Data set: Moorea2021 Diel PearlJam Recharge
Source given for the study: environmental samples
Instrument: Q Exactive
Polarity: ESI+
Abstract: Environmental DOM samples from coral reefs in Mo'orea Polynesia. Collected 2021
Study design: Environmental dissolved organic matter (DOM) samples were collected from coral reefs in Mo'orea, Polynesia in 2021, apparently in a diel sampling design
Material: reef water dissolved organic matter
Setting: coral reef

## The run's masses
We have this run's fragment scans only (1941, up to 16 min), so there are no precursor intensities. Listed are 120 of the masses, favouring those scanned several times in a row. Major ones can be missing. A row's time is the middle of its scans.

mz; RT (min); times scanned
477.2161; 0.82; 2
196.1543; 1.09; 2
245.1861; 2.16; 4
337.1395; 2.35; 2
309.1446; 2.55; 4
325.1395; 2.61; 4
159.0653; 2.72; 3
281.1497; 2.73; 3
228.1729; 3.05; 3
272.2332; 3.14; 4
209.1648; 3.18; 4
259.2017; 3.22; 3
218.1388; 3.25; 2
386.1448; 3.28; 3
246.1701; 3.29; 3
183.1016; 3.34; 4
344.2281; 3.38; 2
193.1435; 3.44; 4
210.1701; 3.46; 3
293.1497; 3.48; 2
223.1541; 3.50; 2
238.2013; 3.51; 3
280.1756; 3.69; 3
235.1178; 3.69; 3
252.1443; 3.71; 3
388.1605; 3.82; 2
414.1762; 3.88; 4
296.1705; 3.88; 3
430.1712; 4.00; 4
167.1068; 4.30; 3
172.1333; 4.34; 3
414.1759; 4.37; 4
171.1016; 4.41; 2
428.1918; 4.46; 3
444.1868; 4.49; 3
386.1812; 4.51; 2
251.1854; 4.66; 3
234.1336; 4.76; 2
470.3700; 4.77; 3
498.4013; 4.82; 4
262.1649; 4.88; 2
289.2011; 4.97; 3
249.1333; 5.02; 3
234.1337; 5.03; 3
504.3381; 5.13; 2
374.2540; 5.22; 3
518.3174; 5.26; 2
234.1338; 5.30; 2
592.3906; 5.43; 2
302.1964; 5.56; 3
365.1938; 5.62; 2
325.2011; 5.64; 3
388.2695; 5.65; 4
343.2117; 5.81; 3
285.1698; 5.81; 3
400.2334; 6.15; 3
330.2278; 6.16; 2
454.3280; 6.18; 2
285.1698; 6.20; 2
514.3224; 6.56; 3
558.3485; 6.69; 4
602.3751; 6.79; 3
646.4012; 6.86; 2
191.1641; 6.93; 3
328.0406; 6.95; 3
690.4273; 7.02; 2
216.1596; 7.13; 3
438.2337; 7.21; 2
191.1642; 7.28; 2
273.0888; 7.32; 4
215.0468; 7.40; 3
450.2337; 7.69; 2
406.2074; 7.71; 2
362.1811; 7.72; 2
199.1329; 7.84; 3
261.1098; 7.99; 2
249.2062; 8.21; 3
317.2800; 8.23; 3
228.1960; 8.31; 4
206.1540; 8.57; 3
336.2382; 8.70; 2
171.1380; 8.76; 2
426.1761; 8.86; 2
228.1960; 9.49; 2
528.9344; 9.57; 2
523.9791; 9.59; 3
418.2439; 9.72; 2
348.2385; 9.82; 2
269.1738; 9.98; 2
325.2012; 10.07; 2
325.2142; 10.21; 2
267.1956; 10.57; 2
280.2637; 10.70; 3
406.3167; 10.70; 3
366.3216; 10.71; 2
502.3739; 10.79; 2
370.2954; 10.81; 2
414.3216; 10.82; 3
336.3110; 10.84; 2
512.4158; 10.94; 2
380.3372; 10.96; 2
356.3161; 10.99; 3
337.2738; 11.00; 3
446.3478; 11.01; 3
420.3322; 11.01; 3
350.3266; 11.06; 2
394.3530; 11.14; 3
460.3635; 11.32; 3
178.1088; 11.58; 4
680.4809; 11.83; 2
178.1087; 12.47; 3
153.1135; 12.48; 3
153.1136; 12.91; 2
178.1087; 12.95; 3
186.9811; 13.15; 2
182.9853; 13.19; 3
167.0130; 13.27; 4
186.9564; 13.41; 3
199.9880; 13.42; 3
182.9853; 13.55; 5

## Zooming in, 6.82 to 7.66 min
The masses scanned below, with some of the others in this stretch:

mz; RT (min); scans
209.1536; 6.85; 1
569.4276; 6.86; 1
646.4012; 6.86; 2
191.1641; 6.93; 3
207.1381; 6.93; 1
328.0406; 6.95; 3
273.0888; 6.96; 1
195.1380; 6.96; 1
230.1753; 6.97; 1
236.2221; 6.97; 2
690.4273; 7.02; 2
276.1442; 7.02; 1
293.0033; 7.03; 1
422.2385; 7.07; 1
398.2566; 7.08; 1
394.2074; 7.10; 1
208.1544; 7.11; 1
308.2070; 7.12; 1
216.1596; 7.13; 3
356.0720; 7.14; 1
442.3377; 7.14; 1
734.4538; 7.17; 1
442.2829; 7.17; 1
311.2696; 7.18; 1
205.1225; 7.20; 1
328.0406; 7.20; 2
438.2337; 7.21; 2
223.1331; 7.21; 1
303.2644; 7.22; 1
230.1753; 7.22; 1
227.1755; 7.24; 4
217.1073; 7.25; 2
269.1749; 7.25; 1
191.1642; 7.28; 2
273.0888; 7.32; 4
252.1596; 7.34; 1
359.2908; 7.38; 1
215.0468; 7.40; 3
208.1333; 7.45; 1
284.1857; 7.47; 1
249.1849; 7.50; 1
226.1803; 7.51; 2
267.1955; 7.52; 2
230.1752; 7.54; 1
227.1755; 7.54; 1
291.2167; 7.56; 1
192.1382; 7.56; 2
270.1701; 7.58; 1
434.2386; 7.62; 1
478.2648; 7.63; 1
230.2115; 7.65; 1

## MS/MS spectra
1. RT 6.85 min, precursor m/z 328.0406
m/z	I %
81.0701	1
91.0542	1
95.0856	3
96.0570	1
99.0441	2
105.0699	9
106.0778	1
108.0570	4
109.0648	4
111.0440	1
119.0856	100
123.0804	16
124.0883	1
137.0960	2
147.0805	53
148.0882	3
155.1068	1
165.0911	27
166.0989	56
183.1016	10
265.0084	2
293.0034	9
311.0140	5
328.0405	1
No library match. Candidate ion formulas, none certain: C14H15ClNO4S+, score 0.41. By mass alone: 123.0804 C8H11O+, 119.0856 C9H11+, 105.0699 C8H9+.

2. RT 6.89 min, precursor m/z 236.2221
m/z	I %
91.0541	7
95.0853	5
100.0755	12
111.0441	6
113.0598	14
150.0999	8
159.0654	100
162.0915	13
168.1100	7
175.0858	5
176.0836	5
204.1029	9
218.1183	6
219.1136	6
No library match. No confident formula.

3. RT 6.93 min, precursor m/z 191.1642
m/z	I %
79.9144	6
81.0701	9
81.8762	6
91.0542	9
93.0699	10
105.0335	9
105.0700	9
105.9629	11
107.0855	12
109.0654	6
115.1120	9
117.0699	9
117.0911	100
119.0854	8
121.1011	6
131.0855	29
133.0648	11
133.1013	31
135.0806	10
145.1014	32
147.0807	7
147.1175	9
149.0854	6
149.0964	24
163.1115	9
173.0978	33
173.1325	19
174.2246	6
Ion C10H23O3+, likely [M+H]+ of C10H22O3; structure open.

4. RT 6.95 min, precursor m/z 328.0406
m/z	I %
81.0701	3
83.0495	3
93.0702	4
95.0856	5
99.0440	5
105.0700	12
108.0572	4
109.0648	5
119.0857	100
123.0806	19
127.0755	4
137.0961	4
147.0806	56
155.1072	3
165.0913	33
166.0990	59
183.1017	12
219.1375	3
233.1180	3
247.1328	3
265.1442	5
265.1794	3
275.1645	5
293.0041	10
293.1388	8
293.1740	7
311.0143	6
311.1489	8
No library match. Candidate ion formulas, none certain: C14H15ClNO4S+, score 0.35. By mass alone: 123.0806 C8H11O+, 119.0857 C9H11+, 105.0700 C8H9+, 95.0856 C7H11+.

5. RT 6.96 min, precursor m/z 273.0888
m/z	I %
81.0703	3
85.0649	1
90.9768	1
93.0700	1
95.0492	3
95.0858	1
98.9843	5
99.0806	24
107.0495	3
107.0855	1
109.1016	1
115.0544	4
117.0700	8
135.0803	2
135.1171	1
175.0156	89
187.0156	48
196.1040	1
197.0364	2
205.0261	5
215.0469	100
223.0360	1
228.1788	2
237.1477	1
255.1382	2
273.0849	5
Tentative composition C12H18O5P+.
Fragment ions: 215.0469 C9H12O4P+; 205.0261 C7H10O5P+; 187.0156 C7H8O4P+; 175.0156 C6H8O4P+; 117.0700 C9H9+; 115.0544 C9H7+; 99.0806 C6H11O+; 98.9843 H4O4P+

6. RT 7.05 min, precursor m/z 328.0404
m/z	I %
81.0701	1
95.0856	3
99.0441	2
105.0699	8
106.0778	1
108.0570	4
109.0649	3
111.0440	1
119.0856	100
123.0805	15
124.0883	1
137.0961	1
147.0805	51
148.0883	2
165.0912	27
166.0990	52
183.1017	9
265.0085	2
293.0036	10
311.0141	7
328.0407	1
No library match. Candidate ion formulas, none certain: C14H15ClNO4S+, score 0.42. Precursor loses H2O + NH3 to 293.0036. By mass alone: 123.0805 C8H11O+, 119.0856 C9H11+, 105.0699 C8H9+.

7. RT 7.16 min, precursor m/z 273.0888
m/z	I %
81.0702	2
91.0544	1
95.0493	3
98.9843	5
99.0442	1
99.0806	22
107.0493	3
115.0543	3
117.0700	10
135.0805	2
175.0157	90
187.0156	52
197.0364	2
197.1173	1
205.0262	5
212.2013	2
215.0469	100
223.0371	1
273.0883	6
Tentative composition C12H18O5P+.
Fragment ions: 273.0883 precursor; 215.0469 C9H12O4P+; 205.0262 C7H10O5P+; 187.0156 C7H8O4P+; 175.0157 C6H8O4P+; 117.0700 C9H9+; 99.0806 C6H11O+; 98.9843 H4O4P+

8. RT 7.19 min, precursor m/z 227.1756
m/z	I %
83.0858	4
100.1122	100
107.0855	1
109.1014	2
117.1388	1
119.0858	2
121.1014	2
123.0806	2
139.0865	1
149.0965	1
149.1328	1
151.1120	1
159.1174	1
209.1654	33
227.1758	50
The ion is C12H23N2O2+.
Fragment ions: 227.1758 precursor; 209.1654 C12H21N2O+; 100.1122 C6H14N+; 83.0858 C6H11+

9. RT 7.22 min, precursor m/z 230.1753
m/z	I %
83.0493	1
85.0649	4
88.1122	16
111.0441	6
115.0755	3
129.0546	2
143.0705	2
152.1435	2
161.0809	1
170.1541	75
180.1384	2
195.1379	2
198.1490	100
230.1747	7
Ion C12H24NO3+, likely [M+H]+ of C12H23NO3; structure open. Class: Fatty Acyls.
Fragment ions: 230.1747 precursor; 198.1490 C11H20NO2+; 170.1541 C10H20NO+; 111.0441 C6H7O2+; 88.1122 C5H14N+; 85.0649 C5H9O+

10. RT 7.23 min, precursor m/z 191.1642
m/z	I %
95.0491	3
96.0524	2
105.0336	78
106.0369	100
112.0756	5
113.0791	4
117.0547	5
Tentative composition C10H23O3+. Another ion of the same compound would help confirm this.

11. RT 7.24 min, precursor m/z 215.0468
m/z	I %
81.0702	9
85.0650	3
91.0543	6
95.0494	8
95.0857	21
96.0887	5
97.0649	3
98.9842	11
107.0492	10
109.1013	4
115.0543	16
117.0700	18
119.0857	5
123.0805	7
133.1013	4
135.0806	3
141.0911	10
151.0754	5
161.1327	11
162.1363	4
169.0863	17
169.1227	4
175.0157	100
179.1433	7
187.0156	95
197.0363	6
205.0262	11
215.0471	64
Ion C9H12O4P+, likely [M+H]+ of C9H11O4P; structure open.
Fragment ions: 215.0471 precursor; 197.0363 C9H10O3P+; 187.0156 C7H8O4P+; 175.0157 C6H8O4P+; 123.0805 C8H11O+; 119.0857 C9H11+; 117.0700 C9H9+; 115.0543 C9H7+; 107.0492 C7H7O+; 98.9842 H4O4P+; 95.0857 C7H11+; 95.0494 C6H7O+; 91.0543 C7H7+; 81.0702 C6H9+

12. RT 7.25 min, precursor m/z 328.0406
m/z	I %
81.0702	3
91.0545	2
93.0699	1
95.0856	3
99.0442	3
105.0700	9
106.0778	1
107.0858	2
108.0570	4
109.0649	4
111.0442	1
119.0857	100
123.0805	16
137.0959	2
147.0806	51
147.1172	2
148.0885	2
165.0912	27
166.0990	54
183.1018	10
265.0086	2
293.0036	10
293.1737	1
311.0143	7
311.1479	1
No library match. Candidate ion formulas, none certain: C14H15ClNO4S+, score 0.44. Precursor loses H2O + NH3 to 293.0036. By mass alone: 123.0805 C8H11O+, 119.0857 C9H11+, 105.0700 C8H9+.

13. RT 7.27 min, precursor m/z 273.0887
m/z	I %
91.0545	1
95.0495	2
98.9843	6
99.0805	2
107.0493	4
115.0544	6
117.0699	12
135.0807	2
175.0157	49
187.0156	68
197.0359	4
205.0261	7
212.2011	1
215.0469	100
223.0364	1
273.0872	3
The ion is C14H18KO3+. Another ion of the same compound would help confirm this.
Fragment ions: 273.0872 precursor; 215.0469 C11H12KO2+; 205.0261 C9H10KO3+; 187.0156 C9H8KO2+; 175.0157 C8H8KO2+; 117.0699 C9H9+; 115.0544 C9H7+; 107.0493 C7H7O+; 98.9843 C2H4KO2+

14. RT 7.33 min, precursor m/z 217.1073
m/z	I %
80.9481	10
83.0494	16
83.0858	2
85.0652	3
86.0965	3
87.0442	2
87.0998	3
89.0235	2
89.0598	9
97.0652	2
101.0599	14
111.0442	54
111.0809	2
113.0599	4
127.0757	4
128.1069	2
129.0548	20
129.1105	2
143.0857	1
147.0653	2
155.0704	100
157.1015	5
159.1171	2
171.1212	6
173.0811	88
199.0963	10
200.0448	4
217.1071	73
The ion is C10H17O5+.
Fragment ions: 217.1071 precursor; 199.0963 C10H15O4+; 173.0811 C8H13O4+; 155.0704 C8H11O3+; 129.0548 C6H9O3+; 127.0757 C7H11O2+; 111.0442 C6H7O2+; 101.0599 C5H9O2+; 89.0598 C4H9O2+; 83.0494 C5H7O+

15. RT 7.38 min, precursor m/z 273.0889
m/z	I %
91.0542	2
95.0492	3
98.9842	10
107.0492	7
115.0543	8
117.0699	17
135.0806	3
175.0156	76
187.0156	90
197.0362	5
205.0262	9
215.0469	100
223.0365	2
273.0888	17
The ion is C14H18KO3+. Another ion of the same compound would help confirm this.
Fragment ions: 273.0888 precursor; 215.0469 C11H12KO2+; 205.0262 C9H10KO3+; 197.0362 C11H10KO+; 187.0156 C9H8KO2+; 175.0156 C8H8KO2+; 117.0699 C9H9+; 115.0543 C9H7+; 107.0492 C7H7O+; 98.9842 C2H4KO2+

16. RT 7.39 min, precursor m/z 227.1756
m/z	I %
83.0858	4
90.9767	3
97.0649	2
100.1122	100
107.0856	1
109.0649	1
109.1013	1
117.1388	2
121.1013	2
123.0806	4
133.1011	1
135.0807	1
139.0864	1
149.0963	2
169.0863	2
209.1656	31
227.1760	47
The ion is C12H23N2O2+.
Fragment ions: 227.1760 precursor; 209.1656 C12H21N2O+; 100.1122 C6H14N+; 83.0858 C6H11+

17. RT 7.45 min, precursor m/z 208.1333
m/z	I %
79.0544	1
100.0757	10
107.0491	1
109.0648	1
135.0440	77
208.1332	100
The ion is C12H18NO2+.
Fragment ions: 208.1332 precursor; 135.0440 C8H7O2+; 100.0757 C5H10NO+

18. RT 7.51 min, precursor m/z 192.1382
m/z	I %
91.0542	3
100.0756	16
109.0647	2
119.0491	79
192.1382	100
Best structure, with high confidence: DEET, CCN(CC)C(=O)c1cccc(C)c1 (C12H17NO, [M+H]+).
Candidates for C12H17NO [M+H]+, with the chance of each: 94% DEET, CCN(CC)C(=O)c1cccc(C)c1; 6% not listed
Fragment ions: 192.1382 precursor; 119.0491 C8H7O+ (piece *C(=O)c1cccc(C)c1); 100.0756 C5H10NO+ (piece *C(=O)N(CC)CC)

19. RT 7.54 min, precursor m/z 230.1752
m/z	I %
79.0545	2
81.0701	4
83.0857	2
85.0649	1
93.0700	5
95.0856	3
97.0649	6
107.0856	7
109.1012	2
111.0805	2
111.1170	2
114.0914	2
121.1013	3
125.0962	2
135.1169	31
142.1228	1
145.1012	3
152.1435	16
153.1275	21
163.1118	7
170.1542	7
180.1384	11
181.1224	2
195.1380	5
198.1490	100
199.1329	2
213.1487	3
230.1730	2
Ion C12H24NO3+, likely [M+H]+ of C12H23NO3; structure open.
Fragment ions: 230.1730 precursor; 198.1490 C11H20NO2+; 195.1380 C12H19O2+; 180.1384 C11H18NO+; 170.1542 C10H20NO+; 163.1118 C11H15O+; 153.1275 C10H17O+; 152.1435 C10H18N+; 135.1169 C10H15+; 107.0856 C8H11+; 97.0649 C6H9O+; 93.0700 C7H9+

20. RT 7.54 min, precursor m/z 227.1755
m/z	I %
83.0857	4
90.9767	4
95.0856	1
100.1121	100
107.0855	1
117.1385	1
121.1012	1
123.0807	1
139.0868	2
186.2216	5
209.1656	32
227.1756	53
The ion is C12H23N2O2+.
Fragment ions: 227.1756 precursor; 209.1656 C12H21N2O+; 100.1121 C6H14N+; 83.0857 C6H11+

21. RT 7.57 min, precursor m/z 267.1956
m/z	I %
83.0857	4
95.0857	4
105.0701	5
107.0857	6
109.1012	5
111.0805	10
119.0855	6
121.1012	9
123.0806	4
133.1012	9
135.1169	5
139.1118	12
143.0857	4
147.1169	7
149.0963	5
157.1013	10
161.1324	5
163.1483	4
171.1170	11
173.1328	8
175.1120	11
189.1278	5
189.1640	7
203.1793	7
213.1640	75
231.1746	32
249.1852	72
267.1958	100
Ion C16H27O3+, likely [M+H]+ of C16H26O3; structure open.
Fragment ions: 267.1958 precursor; 249.1852 C16H25O2+; 231.1746 C16H23O+; 213.1640 C16H21+; 203.1793 C15H23+; 189.1640 C14H21+; 189.1278 C13H17O+; 173.1328 C13H17+; 171.1170 C13H15+; 163.1483 C12H19+; 161.1324 C12H17+; 149.0963 C10H13O+; 147.1169 C11H15+; 143.0857 C11H11+; 139.1118 C9H15O+; 135.1169 C10H15+; 133.1012 C10H13+; 123.0806 C8H11O+; 121.1012 C9H13+; 119.0855 C9H11+; 111.0805 C7H11O+; 109.1012 C8H13+; 107.0857 C8H11+; 105.0701 C8H9+; 95.0857 C7H11+; 83.0857 C6H11+

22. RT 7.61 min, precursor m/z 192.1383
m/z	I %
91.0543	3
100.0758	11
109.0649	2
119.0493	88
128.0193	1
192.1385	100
Best structure, with high confidence: DEET, CCN(CC)C(=O)c1cccc(C)c1 (C12H17NO, [M+H]+). Class: Benzene and substituted derivatives.
Candidates for C12H17NO [M+H]+, with the chance of each: 94% DEET, CCN(CC)C(=O)c1cccc(C)c1; 6% not listed
Fragment ions: 192.1385 precursor; 119.0493 C8H7O+ (piece *C(=O)c1cccc(C)c1); 100.0758 C5H10NO+ (piece *C(=O)N(CC)CC)

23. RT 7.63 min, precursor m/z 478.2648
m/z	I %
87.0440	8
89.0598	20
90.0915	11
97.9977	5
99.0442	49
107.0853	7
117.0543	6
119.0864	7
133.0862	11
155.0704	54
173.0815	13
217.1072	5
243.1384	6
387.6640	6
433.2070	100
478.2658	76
The ion is best explained as C22H40NO10+.
Fragment ions: 478.2658 precursor; 433.2070 C20H33O10+; 243.1384 C16H19O2+; 217.1072 C10H17O5+; 173.0815 C8H13O4+; 155.0704 C8H11O3+; 133.0862 C6H13O3+; 119.0864 C9H11+; 117.0543 C5H9O3+; 107.0853 C8H11+; 99.0442 C5H7O2+; 89.0598 C4H9O2+; 87.0440 C4H7O2+

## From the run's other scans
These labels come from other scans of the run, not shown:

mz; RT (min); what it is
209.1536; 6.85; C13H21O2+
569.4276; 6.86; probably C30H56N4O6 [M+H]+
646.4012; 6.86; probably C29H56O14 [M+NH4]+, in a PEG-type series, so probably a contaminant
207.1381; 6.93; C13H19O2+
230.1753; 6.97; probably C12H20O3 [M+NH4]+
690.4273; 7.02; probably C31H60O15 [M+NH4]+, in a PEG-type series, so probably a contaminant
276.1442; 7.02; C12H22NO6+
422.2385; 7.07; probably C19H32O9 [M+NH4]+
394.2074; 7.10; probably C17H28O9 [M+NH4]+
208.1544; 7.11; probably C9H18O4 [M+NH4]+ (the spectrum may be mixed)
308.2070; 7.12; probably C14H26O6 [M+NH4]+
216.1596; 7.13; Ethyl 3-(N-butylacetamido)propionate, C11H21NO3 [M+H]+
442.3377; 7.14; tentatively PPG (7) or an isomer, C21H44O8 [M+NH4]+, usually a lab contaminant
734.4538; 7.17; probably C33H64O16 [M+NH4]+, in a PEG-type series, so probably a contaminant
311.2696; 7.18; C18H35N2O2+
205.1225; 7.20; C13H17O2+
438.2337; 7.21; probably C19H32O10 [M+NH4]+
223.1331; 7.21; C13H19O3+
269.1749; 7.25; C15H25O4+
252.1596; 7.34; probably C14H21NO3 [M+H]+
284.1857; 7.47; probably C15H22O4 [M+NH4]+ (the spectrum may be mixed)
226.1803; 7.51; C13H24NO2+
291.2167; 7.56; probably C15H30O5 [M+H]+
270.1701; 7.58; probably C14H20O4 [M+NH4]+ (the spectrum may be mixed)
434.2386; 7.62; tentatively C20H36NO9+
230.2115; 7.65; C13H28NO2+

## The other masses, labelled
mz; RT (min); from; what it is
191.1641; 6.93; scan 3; probably C10H22O3 [M+H]+
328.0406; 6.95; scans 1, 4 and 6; no label
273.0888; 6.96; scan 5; tentatively C12H18O5P+
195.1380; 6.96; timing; probably [M+H-H2O]+ of the molecule that gives 230.1753 (C12H20O3)
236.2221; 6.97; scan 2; no label
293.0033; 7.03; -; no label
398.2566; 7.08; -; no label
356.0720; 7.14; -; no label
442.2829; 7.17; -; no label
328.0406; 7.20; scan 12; no label
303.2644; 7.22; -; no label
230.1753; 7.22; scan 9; probably C12H23NO3 [M+H]+
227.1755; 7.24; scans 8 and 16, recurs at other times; C12H23N2O2+ (perhaps background, or a peak's tail)
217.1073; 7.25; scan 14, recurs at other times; C10H17O5+ (perhaps background, or a peak's tail)
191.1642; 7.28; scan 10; tentatively C10H23O3+
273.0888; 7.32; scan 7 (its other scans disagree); tentatively C12H18O5P+
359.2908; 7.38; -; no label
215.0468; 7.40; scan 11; probably C9H11O4P [M+H]+
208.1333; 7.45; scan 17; C12H18NO2+
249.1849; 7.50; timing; probably [M+H-H2O]+ of the molecule that gives 267.1955 (C16H26O3)
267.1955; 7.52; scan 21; probably C16H26O3 [M+H]+
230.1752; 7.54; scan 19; probably C12H23NO3 [M+H]+
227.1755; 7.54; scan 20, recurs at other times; C12H23N2O2+ (perhaps background, or a peak's tail)
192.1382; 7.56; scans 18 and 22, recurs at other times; DEET, C12H17NO [M+H]+ (perhaps background, or a peak's tail)
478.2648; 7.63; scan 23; C22H40NO10+

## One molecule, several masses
- At 6.97 min, 2 masses probably come from one molecule, C12H20O3: 230.1753 [M+NH4]+ and 195.1380 [M+H-H2O]+.
- At 7.52 min, 2 masses probably come from one molecule, C16H26O3: 267.1955 [M+H]+ and 249.1849 [M+H-H2O]+.